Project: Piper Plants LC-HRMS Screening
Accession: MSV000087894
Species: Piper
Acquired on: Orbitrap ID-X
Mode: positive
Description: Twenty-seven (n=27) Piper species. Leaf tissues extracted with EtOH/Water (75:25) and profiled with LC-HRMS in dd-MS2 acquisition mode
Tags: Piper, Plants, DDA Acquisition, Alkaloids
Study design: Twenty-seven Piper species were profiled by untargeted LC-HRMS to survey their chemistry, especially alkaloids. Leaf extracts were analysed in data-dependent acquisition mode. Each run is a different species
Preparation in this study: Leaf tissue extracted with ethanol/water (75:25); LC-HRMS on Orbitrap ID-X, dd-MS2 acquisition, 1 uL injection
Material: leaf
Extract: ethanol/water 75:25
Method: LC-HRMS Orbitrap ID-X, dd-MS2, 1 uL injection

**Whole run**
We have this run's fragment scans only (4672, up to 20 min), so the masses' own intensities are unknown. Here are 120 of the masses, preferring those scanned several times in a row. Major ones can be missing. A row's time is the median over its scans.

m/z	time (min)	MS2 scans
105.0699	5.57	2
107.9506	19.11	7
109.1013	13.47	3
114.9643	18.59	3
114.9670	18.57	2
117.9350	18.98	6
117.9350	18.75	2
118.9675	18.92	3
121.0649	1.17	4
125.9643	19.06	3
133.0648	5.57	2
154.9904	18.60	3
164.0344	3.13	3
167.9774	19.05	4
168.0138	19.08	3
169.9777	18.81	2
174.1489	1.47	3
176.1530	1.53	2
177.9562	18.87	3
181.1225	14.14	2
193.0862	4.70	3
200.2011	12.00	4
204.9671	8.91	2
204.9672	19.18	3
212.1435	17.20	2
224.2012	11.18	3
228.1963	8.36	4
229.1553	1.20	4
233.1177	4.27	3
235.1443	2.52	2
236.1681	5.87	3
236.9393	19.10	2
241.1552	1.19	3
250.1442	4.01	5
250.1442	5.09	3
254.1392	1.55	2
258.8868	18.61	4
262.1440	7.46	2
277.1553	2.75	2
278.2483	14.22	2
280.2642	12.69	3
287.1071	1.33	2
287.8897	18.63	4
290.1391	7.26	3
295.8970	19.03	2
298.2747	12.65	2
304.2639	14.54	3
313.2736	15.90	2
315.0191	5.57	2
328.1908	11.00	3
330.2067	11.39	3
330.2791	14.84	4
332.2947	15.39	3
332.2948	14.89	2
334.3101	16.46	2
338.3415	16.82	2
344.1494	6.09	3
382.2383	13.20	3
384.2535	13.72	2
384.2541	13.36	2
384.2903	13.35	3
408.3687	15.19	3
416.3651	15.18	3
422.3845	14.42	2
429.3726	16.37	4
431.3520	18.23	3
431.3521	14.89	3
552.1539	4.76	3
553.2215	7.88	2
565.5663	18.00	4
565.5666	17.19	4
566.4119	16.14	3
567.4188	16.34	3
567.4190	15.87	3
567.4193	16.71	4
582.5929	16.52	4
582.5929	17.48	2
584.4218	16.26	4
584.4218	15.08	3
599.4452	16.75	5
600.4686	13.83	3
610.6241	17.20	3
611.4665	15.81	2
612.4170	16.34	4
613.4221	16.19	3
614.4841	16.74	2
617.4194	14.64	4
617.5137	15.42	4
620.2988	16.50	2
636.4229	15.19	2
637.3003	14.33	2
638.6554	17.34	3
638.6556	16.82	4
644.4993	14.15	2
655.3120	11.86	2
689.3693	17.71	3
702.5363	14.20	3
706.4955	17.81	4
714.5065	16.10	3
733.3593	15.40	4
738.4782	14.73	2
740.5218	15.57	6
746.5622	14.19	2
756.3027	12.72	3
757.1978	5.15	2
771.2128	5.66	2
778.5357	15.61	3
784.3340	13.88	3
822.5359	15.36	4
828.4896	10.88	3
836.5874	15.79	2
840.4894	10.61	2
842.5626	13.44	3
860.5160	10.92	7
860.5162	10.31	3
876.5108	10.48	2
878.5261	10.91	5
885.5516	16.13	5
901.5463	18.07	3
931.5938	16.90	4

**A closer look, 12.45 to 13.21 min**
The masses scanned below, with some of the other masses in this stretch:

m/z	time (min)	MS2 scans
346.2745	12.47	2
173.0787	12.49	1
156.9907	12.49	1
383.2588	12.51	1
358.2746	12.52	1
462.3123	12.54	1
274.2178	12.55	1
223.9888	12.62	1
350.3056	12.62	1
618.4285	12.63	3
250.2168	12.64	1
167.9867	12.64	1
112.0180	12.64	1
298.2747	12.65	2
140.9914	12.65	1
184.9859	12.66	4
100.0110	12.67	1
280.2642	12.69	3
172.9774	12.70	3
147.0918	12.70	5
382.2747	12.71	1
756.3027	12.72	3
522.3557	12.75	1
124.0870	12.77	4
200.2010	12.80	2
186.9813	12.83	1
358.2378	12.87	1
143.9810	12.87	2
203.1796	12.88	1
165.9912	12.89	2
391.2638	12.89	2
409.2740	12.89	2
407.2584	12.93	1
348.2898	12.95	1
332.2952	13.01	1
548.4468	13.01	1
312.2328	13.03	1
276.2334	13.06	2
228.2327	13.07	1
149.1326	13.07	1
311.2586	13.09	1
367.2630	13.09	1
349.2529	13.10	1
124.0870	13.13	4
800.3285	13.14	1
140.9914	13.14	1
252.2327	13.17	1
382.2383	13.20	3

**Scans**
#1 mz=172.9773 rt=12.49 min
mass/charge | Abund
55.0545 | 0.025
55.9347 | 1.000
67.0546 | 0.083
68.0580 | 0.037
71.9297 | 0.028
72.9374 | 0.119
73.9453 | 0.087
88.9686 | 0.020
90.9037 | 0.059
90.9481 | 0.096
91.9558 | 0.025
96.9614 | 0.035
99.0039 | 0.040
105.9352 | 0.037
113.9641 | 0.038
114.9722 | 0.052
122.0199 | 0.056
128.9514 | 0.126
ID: Reads as inorganic or metal-containing ion.

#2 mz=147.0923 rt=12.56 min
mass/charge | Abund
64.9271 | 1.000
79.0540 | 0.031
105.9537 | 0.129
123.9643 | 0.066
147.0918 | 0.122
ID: Ion formula probably C9H11N2+. This spectrum alone may not be enough to confirm it. Some main peaks are unassigned, so the spectrum may be mixed.

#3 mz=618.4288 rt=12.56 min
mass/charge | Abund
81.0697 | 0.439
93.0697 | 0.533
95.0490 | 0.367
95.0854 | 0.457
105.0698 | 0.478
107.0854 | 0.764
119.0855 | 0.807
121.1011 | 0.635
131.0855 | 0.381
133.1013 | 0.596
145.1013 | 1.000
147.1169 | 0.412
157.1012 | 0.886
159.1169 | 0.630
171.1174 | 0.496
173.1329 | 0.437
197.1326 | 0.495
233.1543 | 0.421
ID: Small ions: 173.1329 C13H17+, 159.1169 C12H15+, 157.1012 C12H13+, 147.1169 C11H15+, 145.1013 C11H13+, 133.1013 C10H13+, 131.0855 C10H11+, 121.1011 C9H13+, 119.0855 C9H11+, 107.0854 C8H11+, 105.0698 C8H9+, 95.0854 C7H11+, 95.0490 C6H7O+, 93.0697 C7H9+, 81.0697 C6H9+. Candidate ion formulas, none certain: C36H61NO5P+, score 0.28. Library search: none.

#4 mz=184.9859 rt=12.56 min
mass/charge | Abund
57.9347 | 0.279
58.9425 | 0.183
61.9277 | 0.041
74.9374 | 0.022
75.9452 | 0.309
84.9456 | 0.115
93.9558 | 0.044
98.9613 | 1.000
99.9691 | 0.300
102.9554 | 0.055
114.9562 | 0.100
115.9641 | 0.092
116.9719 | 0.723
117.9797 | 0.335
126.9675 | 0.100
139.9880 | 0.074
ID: Reads as inorganic or metal-containing ion.

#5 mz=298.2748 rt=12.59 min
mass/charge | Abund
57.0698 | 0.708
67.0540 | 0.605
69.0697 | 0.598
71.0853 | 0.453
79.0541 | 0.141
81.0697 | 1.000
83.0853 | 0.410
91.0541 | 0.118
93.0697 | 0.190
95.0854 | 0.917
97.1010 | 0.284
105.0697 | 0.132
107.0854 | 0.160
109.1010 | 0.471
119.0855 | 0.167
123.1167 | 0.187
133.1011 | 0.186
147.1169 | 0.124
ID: Composition C18H36NO2+; not identified further.
Peak assignments:
  147.1169: C11H15+
  133.1011: C10H13+
  123.1167: C9H15+ (C9H21NO2 lost)
  119.0855: C9H11+
  109.1010: C8H13+ (C10H23NO2 lost)
  107.0854: C8H11+
  105.0697: C8H9+
  97.1010: C7H13+
  95.0854: C7H11+
  93.0697: C7H9+
  91.0541: C7H7+
  83.0853: C6H11+
  81.0697: C6H9+
  79.0541: C6H7+
  71.0853: C5H11+
  69.0697: C5H9+
  67.0540: C5H7+
  57.0698: C4H9+

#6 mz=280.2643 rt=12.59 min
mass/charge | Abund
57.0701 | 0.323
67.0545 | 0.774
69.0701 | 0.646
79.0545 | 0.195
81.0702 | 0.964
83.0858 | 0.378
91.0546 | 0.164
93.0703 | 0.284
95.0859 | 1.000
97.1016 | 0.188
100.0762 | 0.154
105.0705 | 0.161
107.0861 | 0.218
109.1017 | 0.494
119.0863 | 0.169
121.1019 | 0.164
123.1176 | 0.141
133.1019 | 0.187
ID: Composition C18H34NO+; not identified further. Class: Fatty Acyls.
Peak assignments:
  133.1019: C10H13+
  123.1176: C9H15+ (C9H19NO lost)
  121.1019: C9H13+ (C9H21NO lost)
  119.0863: C9H11+
  109.1017: C8H13+ (C10H21NO lost)
  107.0861: C8H11+ (C10H23NO lost)
  105.0705: C8H9+
  100.0762: C5H10NO+ (C13H24 lost)
  97.1016: C7H13+ (C11H21NO lost)
  95.0859: C7H11+ (C11H23NO lost)
  93.0703: C7H9+ (C11H25NO lost)
  91.0546: C7H7+
  83.0858: C6H11+ (C12H23NO lost)
  81.0702: C6H9+ (C12H25NO lost)
  79.0545: C6H7+
  69.0701: C5H9+
  67.0545: C5H7+
  57.0701: C4H9+

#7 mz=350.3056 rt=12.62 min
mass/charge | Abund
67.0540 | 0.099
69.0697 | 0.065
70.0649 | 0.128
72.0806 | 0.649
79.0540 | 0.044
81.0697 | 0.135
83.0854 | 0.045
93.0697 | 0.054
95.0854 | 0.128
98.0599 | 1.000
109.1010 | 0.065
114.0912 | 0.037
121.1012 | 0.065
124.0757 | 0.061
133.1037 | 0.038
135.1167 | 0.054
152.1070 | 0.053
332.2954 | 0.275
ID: Likely formula C22H39NO2 ([M+H]+, ion C22H40NO2+).
Peak assignments:
  332.2954: C22H38NO+ (H2O lost)
  152.1070: C9H14NO+ (C13H26O lost)
  135.1167: C10H15+
  124.0757: C7H10NO+
  121.1012: C9H13+
  109.1010: C8H13+
  98.0599: C5H8NO+
  95.0854: C7H11+
  93.0697: C7H9+
  83.0854: C6H11+
  81.0697: C6H9+
  79.0540: C6H7+
  72.0806: C4H10N+
  70.0649: C4H8N+
  69.0697: C5H9+
  67.0540: C5H7+

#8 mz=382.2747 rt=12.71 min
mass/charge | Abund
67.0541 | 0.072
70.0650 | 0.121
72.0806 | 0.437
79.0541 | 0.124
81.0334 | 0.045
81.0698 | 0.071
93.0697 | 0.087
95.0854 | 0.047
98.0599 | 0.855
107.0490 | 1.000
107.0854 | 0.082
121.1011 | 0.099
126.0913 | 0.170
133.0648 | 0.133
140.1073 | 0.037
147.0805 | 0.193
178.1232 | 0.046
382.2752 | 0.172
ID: Ion formula probably C25H36NO2+.
Peak assignments:
  382.2752: precursor
  178.1232: C11H16NO+
  147.0805: C10H11O+
  133.0648: C9H9O+
  126.0913: C7H12NO+
  121.1011: C9H13+
  107.0854: C8H11+
  107.0490: C7H7O+
  98.0599: C5H8NO+
  95.0854: C7H11+
  93.0697: C7H9+
  81.0698: C6H9+
  81.0334: C5H5O+
  79.0541: C6H7+
  72.0806: C4H10N+
  70.0650: C4H8N+
  67.0541: C5H7+

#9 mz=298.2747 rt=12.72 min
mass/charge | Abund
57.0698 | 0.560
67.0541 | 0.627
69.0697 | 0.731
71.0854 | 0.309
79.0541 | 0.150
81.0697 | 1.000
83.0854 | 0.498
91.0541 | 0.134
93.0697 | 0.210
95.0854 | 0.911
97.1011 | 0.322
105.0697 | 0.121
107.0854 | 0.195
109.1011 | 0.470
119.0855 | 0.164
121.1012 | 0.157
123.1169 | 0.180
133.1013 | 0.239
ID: Composition C18H36NO2+; not identified further.
Peak assignments:
  133.1013: C10H13+
  123.1169: C9H15+ (C9H21NO2 lost)
  121.1012: C9H13+
  119.0855: C9H11+
  109.1011: C8H13+ (C10H23NO2 lost)
  107.0854: C8H11+
  105.0697: C8H9+
  97.1011: C7H13+
  95.0854: C7H11+
  93.0697: C7H9+
  91.0541: C7H7+
  83.0854: C6H11+
  81.0697: C6H9+
  79.0541: C6H7+
  71.0854: C5H11+
  69.0697: C5H9+
  67.0541: C5H7+
  57.0698: C4H9+

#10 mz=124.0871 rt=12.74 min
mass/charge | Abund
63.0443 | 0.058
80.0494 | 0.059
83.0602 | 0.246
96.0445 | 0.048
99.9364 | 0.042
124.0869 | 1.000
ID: Composition C6H10N3+; not identified further.
Peak assignments:
  124.0869: precursor
  83.0602: C4H7N2+ (C2H3N lost)
  80.0494: C5H6N+ (CH4N2 lost)

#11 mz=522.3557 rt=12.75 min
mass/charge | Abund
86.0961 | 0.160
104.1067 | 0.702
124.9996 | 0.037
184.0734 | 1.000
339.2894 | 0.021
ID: Level 3: LPC 18:1 | C26H52NO7P | [M+H]+.
Peak assignments:
  184.0734: C5H15NO4P+
  104.1067: C5H14NO+
  86.0961: C5H12N+

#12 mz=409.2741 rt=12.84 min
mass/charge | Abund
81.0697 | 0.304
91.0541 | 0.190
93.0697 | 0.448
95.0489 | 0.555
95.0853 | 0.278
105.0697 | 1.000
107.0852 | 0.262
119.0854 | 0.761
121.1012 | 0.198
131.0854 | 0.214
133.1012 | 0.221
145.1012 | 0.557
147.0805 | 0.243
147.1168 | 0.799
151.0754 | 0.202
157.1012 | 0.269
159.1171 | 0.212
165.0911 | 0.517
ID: Likely formula C27H36O3 ([M+H]+, ion C27H37O3+). Class: Prenol lipids.
Chance of each structure for C27H36O3 [M+H]+:
  Apo-10'-violaxanthal, CC(C=CC=O)=CC=CC=C(C)C=CC=C(C)C=CC12OC1(C)CC(O)CC2(C)C: 0.23
  CC(C=CC=O)=CC=CC=C(C)C=CC=C(C)C1C=C2C(C)(C)CC(O)CC2(C)O1 (in silico): 0.05
  CC(=O)CCCC(C)(C)C(=O)C=CC(C)=CC=CC(C)=CC=CC=C(C)C=CC=O: 0.03
  other: 0.69
Peak assignments:
  165.0911: C10H13O2+
  159.1171: C12H15+
  157.1012: C12H13+
  151.0754: C9H11O2+
  147.1168: C11H15+
  147.0805: C10H11O+
  145.1012: C11H13+
  133.1012: C10H13+
  131.0854: C10H11+
  121.1012: C9H13+
  119.0854: C9H11+
  107.0852: C8H11+
  105.0697: C8H9+
  95.0853: C7H11+
  95.0489: C6H7O+
  93.0697: C7H9+
  91.0541: C7H7+
  81.0697: C6H9+

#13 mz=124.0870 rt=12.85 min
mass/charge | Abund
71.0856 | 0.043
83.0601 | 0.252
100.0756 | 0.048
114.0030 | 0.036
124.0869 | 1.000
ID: Composition C6H10N3+; not identified further.
Peak assignments:
  124.0869: precursor
  83.0601: C4H7N2+ (C2H3N lost)

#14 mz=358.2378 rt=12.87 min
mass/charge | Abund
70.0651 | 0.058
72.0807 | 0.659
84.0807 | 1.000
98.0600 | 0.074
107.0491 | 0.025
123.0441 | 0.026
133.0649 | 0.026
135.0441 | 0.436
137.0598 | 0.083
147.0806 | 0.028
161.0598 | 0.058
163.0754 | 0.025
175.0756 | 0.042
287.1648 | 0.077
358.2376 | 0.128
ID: Composition C22H32NO3+; not identified further. Class: Benzodioxoles.
Peak assignments:
  358.2376: precursor
  287.1648: C18H23O3+ (C4H9N lost)
  175.0756: C11H11O2+ (C11H21NO lost)
  161.0598: C10H9O2+ (C12H23NO lost)
  137.0598: C8H9O2+
  135.0441: C8H7O2+
  98.0600: C5H8NO+
  84.0807: C5H10N+
  72.0807: C4H10N+
  70.0651: C4H8N+

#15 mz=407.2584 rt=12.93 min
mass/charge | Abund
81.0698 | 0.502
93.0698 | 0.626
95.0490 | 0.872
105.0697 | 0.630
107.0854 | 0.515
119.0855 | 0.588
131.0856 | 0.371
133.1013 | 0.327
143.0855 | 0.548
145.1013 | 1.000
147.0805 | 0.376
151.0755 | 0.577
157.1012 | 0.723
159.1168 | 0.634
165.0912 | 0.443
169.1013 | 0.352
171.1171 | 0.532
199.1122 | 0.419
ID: Ion formula probably C27H35O3+.
Peak assignments:
  199.1122: C14H15O+
  171.1171: C13H15+
  169.1013: C13H13+
  165.0912: C10H13O2+
  159.1168: C12H15+
  157.1012: C12H13+
  151.0755: C9H11O2+
  147.0805: C10H11O+
  145.1013: C11H13+
  143.0855: C11H11+
  133.1013: C10H13+
  131.0856: C10H11+
  119.0855: C9H11+
  107.0854: C8H11+
  105.0697: C8H9+
  95.0490: C6H7O+
  93.0698: C7H9+
  81.0698: C6H9+

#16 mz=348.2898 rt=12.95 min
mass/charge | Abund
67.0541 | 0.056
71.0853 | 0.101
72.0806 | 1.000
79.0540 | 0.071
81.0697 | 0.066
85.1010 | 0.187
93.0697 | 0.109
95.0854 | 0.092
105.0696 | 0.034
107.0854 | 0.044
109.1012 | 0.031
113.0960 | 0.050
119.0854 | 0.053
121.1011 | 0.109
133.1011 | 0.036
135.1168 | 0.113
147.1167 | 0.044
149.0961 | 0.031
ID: Composition C22H38NO2+; not identified further.
Peak assignments:
  147.1167: C11H15+
  135.1168: C10H15+
  121.1011: C9H13+
  119.0854: C9H11+
  113.0960: C7H13O+
  107.0854: C8H11+
  95.0854: C7H11+
  93.0697: C7H9+
  85.1010: C6H13+
  81.0697: C6H9+
  79.0540: C6H7+
  72.0806: C4H10N+
  71.0853: C5H11+
  67.0541: C5H7+

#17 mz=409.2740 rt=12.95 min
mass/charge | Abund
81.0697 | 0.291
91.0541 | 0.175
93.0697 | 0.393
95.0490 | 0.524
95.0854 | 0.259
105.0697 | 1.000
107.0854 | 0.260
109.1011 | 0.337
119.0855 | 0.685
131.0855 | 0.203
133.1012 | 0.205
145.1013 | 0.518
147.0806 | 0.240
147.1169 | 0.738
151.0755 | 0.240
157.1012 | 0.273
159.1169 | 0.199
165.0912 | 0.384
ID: Likely formula C27H36O3 ([M+H]+, ion C27H37O3+).
Chance of each structure for C27H36O3 [M+H]+:
  Apo-10'-violaxanthal, CC(C=CC=O)=CC=CC=C(C)C=CC=C(C)C=CC12OC1(C)CC(O)CC2(C)C: 0.23
  CC(C=CC=O)=CC=CC=C(C)C=CC=C(C)C1C=C2C(C)(C)CC(O)CC2(C)O1 (in silico): 0.05
  CC(=O)CCCC(C)(C)C(=O)C=CC(C)=CC=CC(C)=CC=CC=C(C)C=CC=O: 0.03
  other: 0.69
Peak assignments:
  165.0912: C10H13O2+
  159.1169: C12H15+
  157.1012: C12H13+
  151.0755: C9H11O2+
  147.1169: C11H15+
  147.0806: C10H11O+
  145.1013: C11H13+
  133.1012: C10H13+
  131.0855: C10H11+
  119.0855: C9H11+
  109.1011: C8H13+
  107.0854: C8H11+
  105.0697: C8H9+
  95.0854: C7H11+
  95.0490: C6H7O+
  93.0697: C7H9+
  91.0541: C7H7+
  81.0697: C6H9+

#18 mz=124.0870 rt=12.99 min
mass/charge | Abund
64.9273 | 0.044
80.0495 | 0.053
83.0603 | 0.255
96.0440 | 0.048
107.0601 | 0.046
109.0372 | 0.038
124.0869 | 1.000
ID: Composition C6H10N3+; not identified further.
Peak assignments:
  124.0869: precursor
  107.0601: C6H7N2+ (NH3 lost)
  83.0603: C4H7N2+ (C2H3N lost)
  80.0495: C5H6N+ (CH4N2 lost)

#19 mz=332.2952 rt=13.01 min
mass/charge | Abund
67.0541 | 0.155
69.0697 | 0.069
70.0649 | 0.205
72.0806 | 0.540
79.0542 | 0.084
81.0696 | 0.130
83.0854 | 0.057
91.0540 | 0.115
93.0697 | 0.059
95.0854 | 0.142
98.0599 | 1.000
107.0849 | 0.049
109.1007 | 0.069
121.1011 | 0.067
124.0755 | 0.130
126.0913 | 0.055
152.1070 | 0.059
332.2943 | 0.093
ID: Likely formula C22H37NO ([M+H]+, ion C22H38NO+).
Peak assignments:
  332.2943: precursor
  152.1070: C9H14NO+ (C13H24 lost)
  126.0913: C7H12NO+
  124.0755: C7H10NO+
  121.1011: C9H13+
  109.1007: C8H13+
  107.0849: C8H11+
  98.0599: C5H8NO+
  95.0854: C7H11+
  93.0697: C7H9+
  91.0540: C7H7+
  83.0854: C6H11+
  81.0696: C6H9+
  79.0542: C6H7+
  72.0806: C4H10N+
  70.0649: C4H8N+
  69.0697: C5H9+
  67.0541: C5H7+

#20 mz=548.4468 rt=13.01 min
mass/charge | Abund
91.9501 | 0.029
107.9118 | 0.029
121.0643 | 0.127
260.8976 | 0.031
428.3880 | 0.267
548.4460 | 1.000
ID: Composition C37H58NO2+; not identified further.
Peak assignments:
  548.4460: precursor
  428.3880: C29H50NO+ (C8H8O lost)
  121.0643: C8H9O+

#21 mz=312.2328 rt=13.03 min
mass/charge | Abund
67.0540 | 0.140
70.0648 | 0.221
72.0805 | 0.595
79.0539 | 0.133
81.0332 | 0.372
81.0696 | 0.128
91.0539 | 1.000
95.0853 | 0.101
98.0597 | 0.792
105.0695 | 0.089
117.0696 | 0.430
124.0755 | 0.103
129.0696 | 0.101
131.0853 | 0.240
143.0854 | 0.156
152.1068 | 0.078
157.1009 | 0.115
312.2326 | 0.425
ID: Likely formula C21H29NO ([M+H]+, ion C21H30NO+).
Chance of each structure for C21H29NO [M+H]+:
  O=C(C=CC=CCCCCCCc1ccccc1)N1CCCC1 (in silico): 0.19
  other: 0.81
Peak assignments:
  312.2326: precursor
  157.1009: C12H13+ (C9H17NO lost)
  152.1068: C9H14NO+ (C12H16 lost)
  143.0854: C11H11+ (C10H19NO lost)
  131.0853: C10H11+ (C11H19NO lost)
  129.0696: C10H9+ (C11H21NO lost)
  124.0755: C7H10NO+ (C14H20 lost)
  117.0696: C9H9+ (C12H21NO lost)
  105.0695: C8H9+
  98.0597: C5H8NO+
  95.0853: C7H11+
  91.0539: C7H7+
  81.0696: C6H9+
  81.0332: C5H5O+
  79.0539: C6H7+
  72.0805: C4H10N+
  70.0648: C4H8N+
  67.0540: C5H7+

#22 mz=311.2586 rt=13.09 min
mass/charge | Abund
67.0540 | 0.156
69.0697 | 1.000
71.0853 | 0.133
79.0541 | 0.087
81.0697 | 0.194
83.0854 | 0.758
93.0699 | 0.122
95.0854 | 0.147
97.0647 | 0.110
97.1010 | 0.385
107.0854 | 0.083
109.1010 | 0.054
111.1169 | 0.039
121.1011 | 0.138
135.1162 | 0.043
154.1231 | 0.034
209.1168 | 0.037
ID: Composition C19H35O3+; not identified further.
Peak assignments:
  135.1162: C10H15+ (C9H20O3 lost)
  121.1011: C9H13+ (C10H22O3 lost)
  109.1010: C8H13+
  107.0854: C8H11+
  97.1010: C7H13+
  97.0647: C6H9O+
  95.0854: C7H11+
  93.0699: C7H9+
  83.0854: C6H11+
  81.0697: C6H9+
  79.0541: C6H7+
  71.0853: C5H11+
  69.0697: C5H9+
  67.0540: C5H7+

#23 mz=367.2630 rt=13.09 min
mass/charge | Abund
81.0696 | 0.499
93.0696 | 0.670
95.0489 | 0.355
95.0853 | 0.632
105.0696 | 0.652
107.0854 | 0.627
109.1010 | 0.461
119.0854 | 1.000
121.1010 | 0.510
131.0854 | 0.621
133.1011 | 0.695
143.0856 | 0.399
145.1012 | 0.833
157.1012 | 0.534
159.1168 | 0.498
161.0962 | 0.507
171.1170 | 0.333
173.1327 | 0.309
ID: Composition C25H35O2+; not identified further. Class: Prenol lipids.
Chance of each structure:
  CC(C=O)=CC=CC=C(C)C=CC=C(C)C=CC1C(C)=CC(O)CC1(C)C as [M+H]+: 0.19
  CC(C=O)=CC=CC=C(C)C=CC=C(C)C=CC1(O)C(C)(C)CCCC1(C)O as [M+H-H2O]+: 0.08
  other: 0.73
Peak assignments:
  173.1327: C13H17+ (C12H18O2 lost)
  171.1170: C13H15+ (C12H20O2 lost)
  161.0962: C11H13O+
  159.1168: C12H15+
  157.1012: C12H13+
  145.1012: C11H13+
  143.0856: C11H11+
  133.1011: C10H13+
  131.0854: C10H11+
  121.1010: C9H13+
  119.0854: C9H11+
  109.1010: C8H13+
  107.0854: C8H11+
  105.0696: C8H9+
  95.0853: C7H11+
  95.0489: C6H7O+
  93.0696: C7H9+
  81.0696: C6H9+

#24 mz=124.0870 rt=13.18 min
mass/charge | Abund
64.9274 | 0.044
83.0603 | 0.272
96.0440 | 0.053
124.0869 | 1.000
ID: Composition C6H10N3+; not identified further.
Peak assignments:
  124.0869: precursor
  83.0603: C4H7N2+ (C2H3N lost)

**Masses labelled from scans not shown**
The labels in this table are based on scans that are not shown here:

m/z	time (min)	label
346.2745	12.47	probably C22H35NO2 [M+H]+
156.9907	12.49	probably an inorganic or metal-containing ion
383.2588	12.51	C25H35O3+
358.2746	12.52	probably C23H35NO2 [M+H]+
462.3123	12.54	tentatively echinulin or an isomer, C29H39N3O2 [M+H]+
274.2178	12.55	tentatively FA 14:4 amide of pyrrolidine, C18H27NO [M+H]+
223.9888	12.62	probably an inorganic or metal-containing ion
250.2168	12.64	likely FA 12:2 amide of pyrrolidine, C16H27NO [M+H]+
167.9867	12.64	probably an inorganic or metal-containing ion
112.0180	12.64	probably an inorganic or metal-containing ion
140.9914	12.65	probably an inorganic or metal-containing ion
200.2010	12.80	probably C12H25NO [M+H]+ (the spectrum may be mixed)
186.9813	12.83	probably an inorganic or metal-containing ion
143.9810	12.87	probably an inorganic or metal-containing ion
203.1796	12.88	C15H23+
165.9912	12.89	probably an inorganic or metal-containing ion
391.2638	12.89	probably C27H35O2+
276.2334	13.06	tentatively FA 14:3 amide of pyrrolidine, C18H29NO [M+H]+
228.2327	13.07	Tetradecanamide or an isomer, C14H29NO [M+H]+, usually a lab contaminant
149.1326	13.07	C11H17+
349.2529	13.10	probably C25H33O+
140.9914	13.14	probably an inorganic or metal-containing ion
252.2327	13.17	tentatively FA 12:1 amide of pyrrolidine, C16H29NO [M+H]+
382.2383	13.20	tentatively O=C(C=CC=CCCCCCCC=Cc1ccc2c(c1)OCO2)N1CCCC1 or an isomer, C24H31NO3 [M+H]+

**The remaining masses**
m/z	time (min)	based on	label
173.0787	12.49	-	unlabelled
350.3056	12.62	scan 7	probably C22H39NO2 [M+H]+
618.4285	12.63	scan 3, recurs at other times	unlabelled (perhaps background, or a peak's tail)
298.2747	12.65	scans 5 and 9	C18H36NO2+
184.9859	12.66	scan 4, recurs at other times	probably an inorganic or metal-containing ion (perhaps background, or a peak's tail)
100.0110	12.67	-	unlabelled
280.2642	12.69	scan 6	C18H34NO+
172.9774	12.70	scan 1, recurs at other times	probably an inorganic or metal-containing ion (perhaps background, or a peak's tail)
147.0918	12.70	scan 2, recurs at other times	tentatively C9H11N2+ (the spectrum may be mixed) (perhaps background, or a peak's tail)
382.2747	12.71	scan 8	tentatively C25H36NO2+
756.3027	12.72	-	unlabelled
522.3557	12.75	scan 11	LPC 18:1, C26H52NO7P [M+H]+
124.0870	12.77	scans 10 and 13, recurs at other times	C6H10N3+ (perhaps background, or a peak's tail)
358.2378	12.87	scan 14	C22H32NO3+
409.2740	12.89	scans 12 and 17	probably C27H36O3 [M+H]+
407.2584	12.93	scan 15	tentatively C27H35O3+
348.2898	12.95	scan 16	C22H38NO2+
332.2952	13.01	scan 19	probably C22H37NO [M+H]+
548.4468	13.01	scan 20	C37H58NO2+
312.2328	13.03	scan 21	probably C21H29NO [M+H]+
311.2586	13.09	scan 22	C19H35O3+
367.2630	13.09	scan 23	C25H35O2+
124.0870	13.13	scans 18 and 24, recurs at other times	C6H10N3+ (perhaps background, or a peak's tail)
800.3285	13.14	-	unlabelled